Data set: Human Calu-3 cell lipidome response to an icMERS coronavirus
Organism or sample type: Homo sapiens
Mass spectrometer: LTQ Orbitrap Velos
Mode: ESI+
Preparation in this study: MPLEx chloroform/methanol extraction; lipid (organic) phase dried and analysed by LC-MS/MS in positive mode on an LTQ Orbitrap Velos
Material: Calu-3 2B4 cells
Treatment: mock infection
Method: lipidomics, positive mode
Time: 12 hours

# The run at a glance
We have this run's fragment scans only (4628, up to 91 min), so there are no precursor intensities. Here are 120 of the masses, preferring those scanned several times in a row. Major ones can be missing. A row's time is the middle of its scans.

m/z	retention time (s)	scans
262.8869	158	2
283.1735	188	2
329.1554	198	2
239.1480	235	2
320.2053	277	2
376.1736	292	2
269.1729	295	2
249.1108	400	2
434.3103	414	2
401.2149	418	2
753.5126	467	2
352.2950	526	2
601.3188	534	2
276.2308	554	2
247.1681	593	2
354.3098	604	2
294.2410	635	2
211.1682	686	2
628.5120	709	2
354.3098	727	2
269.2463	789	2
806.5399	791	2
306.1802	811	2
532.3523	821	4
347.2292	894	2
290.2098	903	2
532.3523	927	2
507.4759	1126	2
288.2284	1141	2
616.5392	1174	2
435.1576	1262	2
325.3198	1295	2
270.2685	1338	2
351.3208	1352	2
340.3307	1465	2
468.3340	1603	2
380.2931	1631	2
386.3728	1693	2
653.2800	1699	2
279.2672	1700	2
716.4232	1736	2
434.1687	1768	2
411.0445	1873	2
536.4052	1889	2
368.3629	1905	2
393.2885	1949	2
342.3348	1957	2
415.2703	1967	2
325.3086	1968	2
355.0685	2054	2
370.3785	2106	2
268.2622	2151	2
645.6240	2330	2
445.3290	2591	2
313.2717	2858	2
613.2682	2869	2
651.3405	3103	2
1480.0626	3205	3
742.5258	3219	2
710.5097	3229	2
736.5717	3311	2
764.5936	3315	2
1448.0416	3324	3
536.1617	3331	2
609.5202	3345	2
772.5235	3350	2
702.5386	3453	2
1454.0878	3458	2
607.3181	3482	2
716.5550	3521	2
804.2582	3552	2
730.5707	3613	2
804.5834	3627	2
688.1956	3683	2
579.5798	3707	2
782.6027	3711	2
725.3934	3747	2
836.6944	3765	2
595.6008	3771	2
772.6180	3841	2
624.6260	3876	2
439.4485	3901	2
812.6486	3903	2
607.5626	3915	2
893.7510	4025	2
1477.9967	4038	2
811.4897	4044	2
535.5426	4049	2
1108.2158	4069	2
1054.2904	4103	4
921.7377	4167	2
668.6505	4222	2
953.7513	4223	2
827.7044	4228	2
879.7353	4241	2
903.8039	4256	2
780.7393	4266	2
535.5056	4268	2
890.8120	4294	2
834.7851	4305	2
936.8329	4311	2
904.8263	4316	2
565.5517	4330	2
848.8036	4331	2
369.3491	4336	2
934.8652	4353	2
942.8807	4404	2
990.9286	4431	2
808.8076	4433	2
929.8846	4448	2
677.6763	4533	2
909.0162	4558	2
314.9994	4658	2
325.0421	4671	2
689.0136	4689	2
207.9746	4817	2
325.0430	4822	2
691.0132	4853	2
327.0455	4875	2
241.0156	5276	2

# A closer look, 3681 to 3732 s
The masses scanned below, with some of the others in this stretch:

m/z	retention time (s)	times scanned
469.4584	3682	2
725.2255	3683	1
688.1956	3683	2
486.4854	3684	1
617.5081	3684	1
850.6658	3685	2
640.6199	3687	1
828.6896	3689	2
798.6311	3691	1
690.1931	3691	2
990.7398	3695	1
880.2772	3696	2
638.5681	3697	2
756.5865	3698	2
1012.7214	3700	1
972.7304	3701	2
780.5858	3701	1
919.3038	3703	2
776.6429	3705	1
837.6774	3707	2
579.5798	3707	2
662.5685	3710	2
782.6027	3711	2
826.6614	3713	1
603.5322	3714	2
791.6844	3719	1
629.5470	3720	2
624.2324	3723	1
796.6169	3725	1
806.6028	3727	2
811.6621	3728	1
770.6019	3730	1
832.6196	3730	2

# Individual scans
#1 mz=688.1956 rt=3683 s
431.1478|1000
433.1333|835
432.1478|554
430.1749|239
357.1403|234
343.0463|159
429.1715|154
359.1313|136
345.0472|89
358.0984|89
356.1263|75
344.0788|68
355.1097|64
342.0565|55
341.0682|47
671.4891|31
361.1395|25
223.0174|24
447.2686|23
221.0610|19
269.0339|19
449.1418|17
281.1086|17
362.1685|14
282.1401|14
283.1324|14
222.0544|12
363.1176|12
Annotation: Ranked ion formulas (unconfirmed): C34H35NNaO13+ 0.13.

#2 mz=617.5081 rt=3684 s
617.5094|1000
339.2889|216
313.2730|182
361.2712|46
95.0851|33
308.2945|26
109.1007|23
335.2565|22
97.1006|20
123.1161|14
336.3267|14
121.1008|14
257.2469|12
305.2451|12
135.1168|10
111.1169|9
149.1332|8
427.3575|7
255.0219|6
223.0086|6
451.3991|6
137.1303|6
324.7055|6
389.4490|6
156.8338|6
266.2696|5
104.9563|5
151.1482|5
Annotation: Ion formula probably C37H70NaO5+.
Fragment ions: 95.0851: C7H11+ | 97.1006: C7H13+ | 109.1007: C8H13+ | 111.1169: C8H15+ | 121.1008: C9H13+ | 123.1161: C9H15+ | 135.1168: C10H15+ | 257.2469: C16H33O2+ | 305.2451: C18H34NaO2+ | 313.2730: C19H37O3+ | 339.2889: C21H39O3+ | 361.2712: C21H38NaO3+ | 617.5094: precursor

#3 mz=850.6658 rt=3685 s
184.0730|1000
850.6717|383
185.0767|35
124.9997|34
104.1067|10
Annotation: Ion C50H93NO7P+, likely [M+H]+ of C50H92NO7P; structure open. (p = 0.79).
Fragment ions: 184.0730: C5H15NO4P+ | 850.6717: precursor

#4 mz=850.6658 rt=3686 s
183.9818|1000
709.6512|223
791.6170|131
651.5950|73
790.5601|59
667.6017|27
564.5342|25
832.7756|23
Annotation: Ion formula probably C50H93NO7P+. A better scan would help confirm this.

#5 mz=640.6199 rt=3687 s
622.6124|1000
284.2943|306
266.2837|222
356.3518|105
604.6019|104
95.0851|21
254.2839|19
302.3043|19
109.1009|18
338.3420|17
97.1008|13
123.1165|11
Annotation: Lipid Cer 40:0;O3 (C40H81NO4, [M+H]+), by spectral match.
Fragment ions: 95.0851: C7H11+ | 97.1008: C7H13+ | 109.1009: C8H13+ | 123.1165: C9H15+ | 254.2839: C17H36N+ | 266.2837: C18H36N+ | 284.2943: C18H38NO+ | 302.3043: C18H40NO2+ | 338.3420: C22H44NO+ | 356.3518: C22H46NO2+ | 604.6019: C40H78NO2+ (loss of 2 H2O) | 622.6124: C40H80NO3+ (loss of H2O)

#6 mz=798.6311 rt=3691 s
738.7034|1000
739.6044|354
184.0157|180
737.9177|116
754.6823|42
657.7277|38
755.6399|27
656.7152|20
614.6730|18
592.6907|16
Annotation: Ion formula probably C46H89NO7P+. A better scan would help confirm this. Some main peaks are unassigned, so the spectrum may be mixed.

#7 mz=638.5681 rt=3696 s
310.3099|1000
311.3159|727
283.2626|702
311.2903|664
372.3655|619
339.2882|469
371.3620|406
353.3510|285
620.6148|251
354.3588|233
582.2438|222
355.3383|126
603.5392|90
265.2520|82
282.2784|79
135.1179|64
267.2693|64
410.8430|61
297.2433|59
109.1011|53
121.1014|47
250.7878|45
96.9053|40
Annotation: Ion formula C39H76NO5+; adduct and structure open.

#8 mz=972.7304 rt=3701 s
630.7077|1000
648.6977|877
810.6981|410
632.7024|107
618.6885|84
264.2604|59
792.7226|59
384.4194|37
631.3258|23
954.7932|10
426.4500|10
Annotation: Ion formula C54H102NO13+; adduct and structure open. A better scan would help confirm this.

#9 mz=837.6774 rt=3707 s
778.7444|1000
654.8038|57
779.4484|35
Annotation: Ion formula C47H95N2NaO6P+; adduct and structure open. A better scan would help confirm this. Some main peaks are unassigned, so the spectrum may be mixed.

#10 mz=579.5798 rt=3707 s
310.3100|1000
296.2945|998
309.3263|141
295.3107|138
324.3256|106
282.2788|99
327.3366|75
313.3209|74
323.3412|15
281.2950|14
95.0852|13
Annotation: [M+H]+ of C37H74N2O2; probably N-[2-(heptadecanoylamino)ethyl]octadecanamide, CCCCCCCCCCCCCCCCCC(=O)NCCNC(=O)CCCCCCCCCCCCCCCC or a near isomer. (p = 0.74).
Fragment ions: 282.2788: C18H36NO+ | 295.3107: C19H39N2+ | 296.2945: C19H38NO+ | 309.3263: C20H41N2+ | 310.3100: C20H40NO+ | 313.3209: C19H41N2O+ | 324.3256: C21H42NO+ | 327.3366: C20H43N2O+

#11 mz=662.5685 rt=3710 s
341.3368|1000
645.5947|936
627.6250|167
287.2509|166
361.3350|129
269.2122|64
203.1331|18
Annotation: Ion formula probably C41H76NO5+. A better scan would help confirm this. Some main peaks are unassigned, so the spectrum may be mixed.

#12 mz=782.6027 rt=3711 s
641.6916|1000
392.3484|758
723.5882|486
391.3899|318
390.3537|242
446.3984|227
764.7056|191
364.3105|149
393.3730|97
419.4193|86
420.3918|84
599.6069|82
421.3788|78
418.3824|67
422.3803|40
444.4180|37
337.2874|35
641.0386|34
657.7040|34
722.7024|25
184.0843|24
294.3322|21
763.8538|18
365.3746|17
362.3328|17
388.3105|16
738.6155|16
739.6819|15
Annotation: Ion formula probably C45H85NO7P+.

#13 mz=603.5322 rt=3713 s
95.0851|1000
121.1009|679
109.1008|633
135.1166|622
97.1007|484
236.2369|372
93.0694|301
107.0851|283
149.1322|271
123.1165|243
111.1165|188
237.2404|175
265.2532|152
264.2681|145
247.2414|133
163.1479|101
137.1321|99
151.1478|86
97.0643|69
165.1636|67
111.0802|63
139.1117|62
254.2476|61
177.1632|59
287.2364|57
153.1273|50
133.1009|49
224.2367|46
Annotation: Ion C39H71O4+, likely [M+H-H2O]+ of C39H72O5; structure open. (p = 0.86).
Fragment ions: 93.0694: C7H9+ | 95.0851: C7H11+ | 97.0643: C6H9O+ | 97.1007: C7H13+ | 107.0851: C8H11+ | 109.1008: C8H13+ | 111.0802: C7H11O+ | 111.1165: C8H15+ | 121.1009: C9H13+ | 123.1165: C9H15+ | 133.1009: C10H13+ | 135.1166: C10H15+ | 137.1321: C10H17+ | 139.1117: C9H15O+ | 149.1322: C11H17+ | 151.1478: C11H19+ | 153.1273: C10H17O+ | 163.1479: C12H19+ | 165.1636: C12H21+ | 177.1632: C13H21+ | 247.2414: C18H31+ | 265.2532: C18H33O+ | 287.2364: C20H31O+

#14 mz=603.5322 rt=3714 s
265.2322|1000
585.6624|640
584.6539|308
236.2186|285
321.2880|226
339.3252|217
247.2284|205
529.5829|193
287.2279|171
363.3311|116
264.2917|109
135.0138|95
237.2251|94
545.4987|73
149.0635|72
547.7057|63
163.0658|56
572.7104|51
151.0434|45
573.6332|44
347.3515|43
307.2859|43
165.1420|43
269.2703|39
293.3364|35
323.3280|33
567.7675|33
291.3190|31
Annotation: Ion formula probably C39H71O4+. A better scan would help confirm this. Some main peaks are unassigned, so the spectrum may be mixed.

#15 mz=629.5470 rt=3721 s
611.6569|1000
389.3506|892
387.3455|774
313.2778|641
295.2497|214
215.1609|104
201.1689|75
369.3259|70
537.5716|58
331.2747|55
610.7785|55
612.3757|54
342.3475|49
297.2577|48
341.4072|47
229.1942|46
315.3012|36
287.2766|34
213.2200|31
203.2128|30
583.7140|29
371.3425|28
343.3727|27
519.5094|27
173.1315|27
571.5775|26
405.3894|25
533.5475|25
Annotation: Ion formula C41H73O4+; adduct and structure open. A better scan would help confirm this. Some main peaks are unassigned, so the spectrum may be mixed.

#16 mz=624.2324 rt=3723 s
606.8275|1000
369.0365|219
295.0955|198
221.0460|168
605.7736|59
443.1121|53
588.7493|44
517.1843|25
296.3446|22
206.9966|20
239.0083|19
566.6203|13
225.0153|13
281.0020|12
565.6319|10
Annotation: Reads as siloxane background ion. A better scan would help confirm this. (p = 0.93)

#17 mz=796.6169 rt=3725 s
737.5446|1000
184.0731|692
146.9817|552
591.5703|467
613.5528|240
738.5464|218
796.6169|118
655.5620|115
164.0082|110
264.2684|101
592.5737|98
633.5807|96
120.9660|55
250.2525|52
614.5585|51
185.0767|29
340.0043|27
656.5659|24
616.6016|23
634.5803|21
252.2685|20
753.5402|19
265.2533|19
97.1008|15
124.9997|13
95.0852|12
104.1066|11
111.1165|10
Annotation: Ion formula probably C44H88NNaO7P+. (p = 0.80).
Fragment ions: 146.9817: C2H5NaO4P+ | 164.0082: C2H8NNaO4P+ | 250.2525: C17H32N+ | 264.2684: C18H34N+ | 737.5446: C41H79NaO7P+ (loss of C3H9N) | 796.6169: precursor

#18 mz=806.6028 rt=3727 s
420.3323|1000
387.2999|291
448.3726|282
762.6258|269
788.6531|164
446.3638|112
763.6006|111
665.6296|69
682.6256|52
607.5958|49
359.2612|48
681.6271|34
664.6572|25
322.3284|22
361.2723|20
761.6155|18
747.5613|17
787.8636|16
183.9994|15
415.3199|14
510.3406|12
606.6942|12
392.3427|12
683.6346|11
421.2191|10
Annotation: Ion formula probably C47H85NO7P+. A better scan would help confirm this.

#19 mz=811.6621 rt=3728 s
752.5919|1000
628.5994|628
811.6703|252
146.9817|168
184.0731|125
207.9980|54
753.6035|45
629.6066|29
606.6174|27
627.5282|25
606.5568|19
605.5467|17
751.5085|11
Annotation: Probably SM 40:0;O2, C45H93N2O6P, as [M+Na]+. (p = 0.76).
Fragment ions: 146.9817: C2H5NaO4P+ | 207.9980: C3H8NNaO6P+ | 752.5919: C42H84NNaO6P+ (loss of C3H9N) | 811.6703: precursor

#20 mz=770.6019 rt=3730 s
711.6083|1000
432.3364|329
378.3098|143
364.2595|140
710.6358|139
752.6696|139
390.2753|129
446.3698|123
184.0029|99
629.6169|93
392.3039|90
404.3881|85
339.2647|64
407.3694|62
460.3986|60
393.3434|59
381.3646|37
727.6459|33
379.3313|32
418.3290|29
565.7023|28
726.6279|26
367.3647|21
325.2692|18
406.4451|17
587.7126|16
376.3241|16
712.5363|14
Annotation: Ion formula probably C44H85NO7P+.

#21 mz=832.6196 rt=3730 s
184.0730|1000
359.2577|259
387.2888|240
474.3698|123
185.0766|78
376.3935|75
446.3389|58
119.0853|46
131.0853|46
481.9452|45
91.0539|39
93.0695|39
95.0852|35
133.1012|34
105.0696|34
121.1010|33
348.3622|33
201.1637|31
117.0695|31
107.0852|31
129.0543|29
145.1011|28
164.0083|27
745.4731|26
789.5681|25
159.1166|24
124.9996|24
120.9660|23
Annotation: Ion formula probably C49H87NO7P+. (p = 0.59).
Fragment ions: 119.0853: C9H11+ | 131.0853: C10H11+ | 184.0730: C5H15NO4P+ | 359.2577: C23H35O3+ | 376.3935: C26H50N+ | 387.2888: C25H39O3+ | 446.3389: C24H49NO4P+ | 474.3698: C26H53NO4P+

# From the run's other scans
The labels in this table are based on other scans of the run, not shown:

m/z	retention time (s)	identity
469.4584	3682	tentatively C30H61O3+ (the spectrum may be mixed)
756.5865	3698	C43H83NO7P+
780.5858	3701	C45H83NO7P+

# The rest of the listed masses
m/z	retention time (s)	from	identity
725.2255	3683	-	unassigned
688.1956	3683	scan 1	unassigned
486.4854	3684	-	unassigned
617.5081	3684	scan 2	tentatively C37H70NaO5+
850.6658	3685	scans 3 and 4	probably C50H92NO7P [M+H]+
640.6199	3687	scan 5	putatively Cer 40:0;O3, C40H81NO4 [M+H]+
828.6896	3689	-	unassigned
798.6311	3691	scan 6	tentatively C46H89NO7P+ (the spectrum may be mixed)
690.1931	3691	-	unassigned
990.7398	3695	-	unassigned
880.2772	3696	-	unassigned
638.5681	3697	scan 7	probably C39H76NO5+
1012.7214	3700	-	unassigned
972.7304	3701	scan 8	probably C54H102NO13+
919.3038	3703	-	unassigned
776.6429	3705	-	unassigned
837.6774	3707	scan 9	probably C47H95N2NaO6P+ (the spectrum may be mixed)
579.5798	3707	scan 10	likely N-[2-(heptadecanoylamino)ethyl]octadecanamide or an isomer, C37H74N2O2 [M+H]+, usually a lab contaminant
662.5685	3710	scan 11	tentatively C41H76NO5+ (the spectrum may be mixed)
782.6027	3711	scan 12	tentatively C45H85NO7P+
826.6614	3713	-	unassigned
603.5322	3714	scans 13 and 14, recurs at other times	probably C39H72O5 [M+H-H2O]+ (perhaps background, or a peak's tail)
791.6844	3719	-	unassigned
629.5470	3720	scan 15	probably C41H73O4+ (the spectrum may be mixed)
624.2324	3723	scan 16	probably a siloxane background ion
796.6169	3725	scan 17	tentatively C44H88NNaO7P+
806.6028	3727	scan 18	tentatively C47H85NO7P+
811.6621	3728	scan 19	likely SM 40:0;O2, C45H93N2O6P [M+Na]+
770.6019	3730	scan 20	tentatively C44H85NO7P+
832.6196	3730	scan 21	tentatively C49H87NO7P+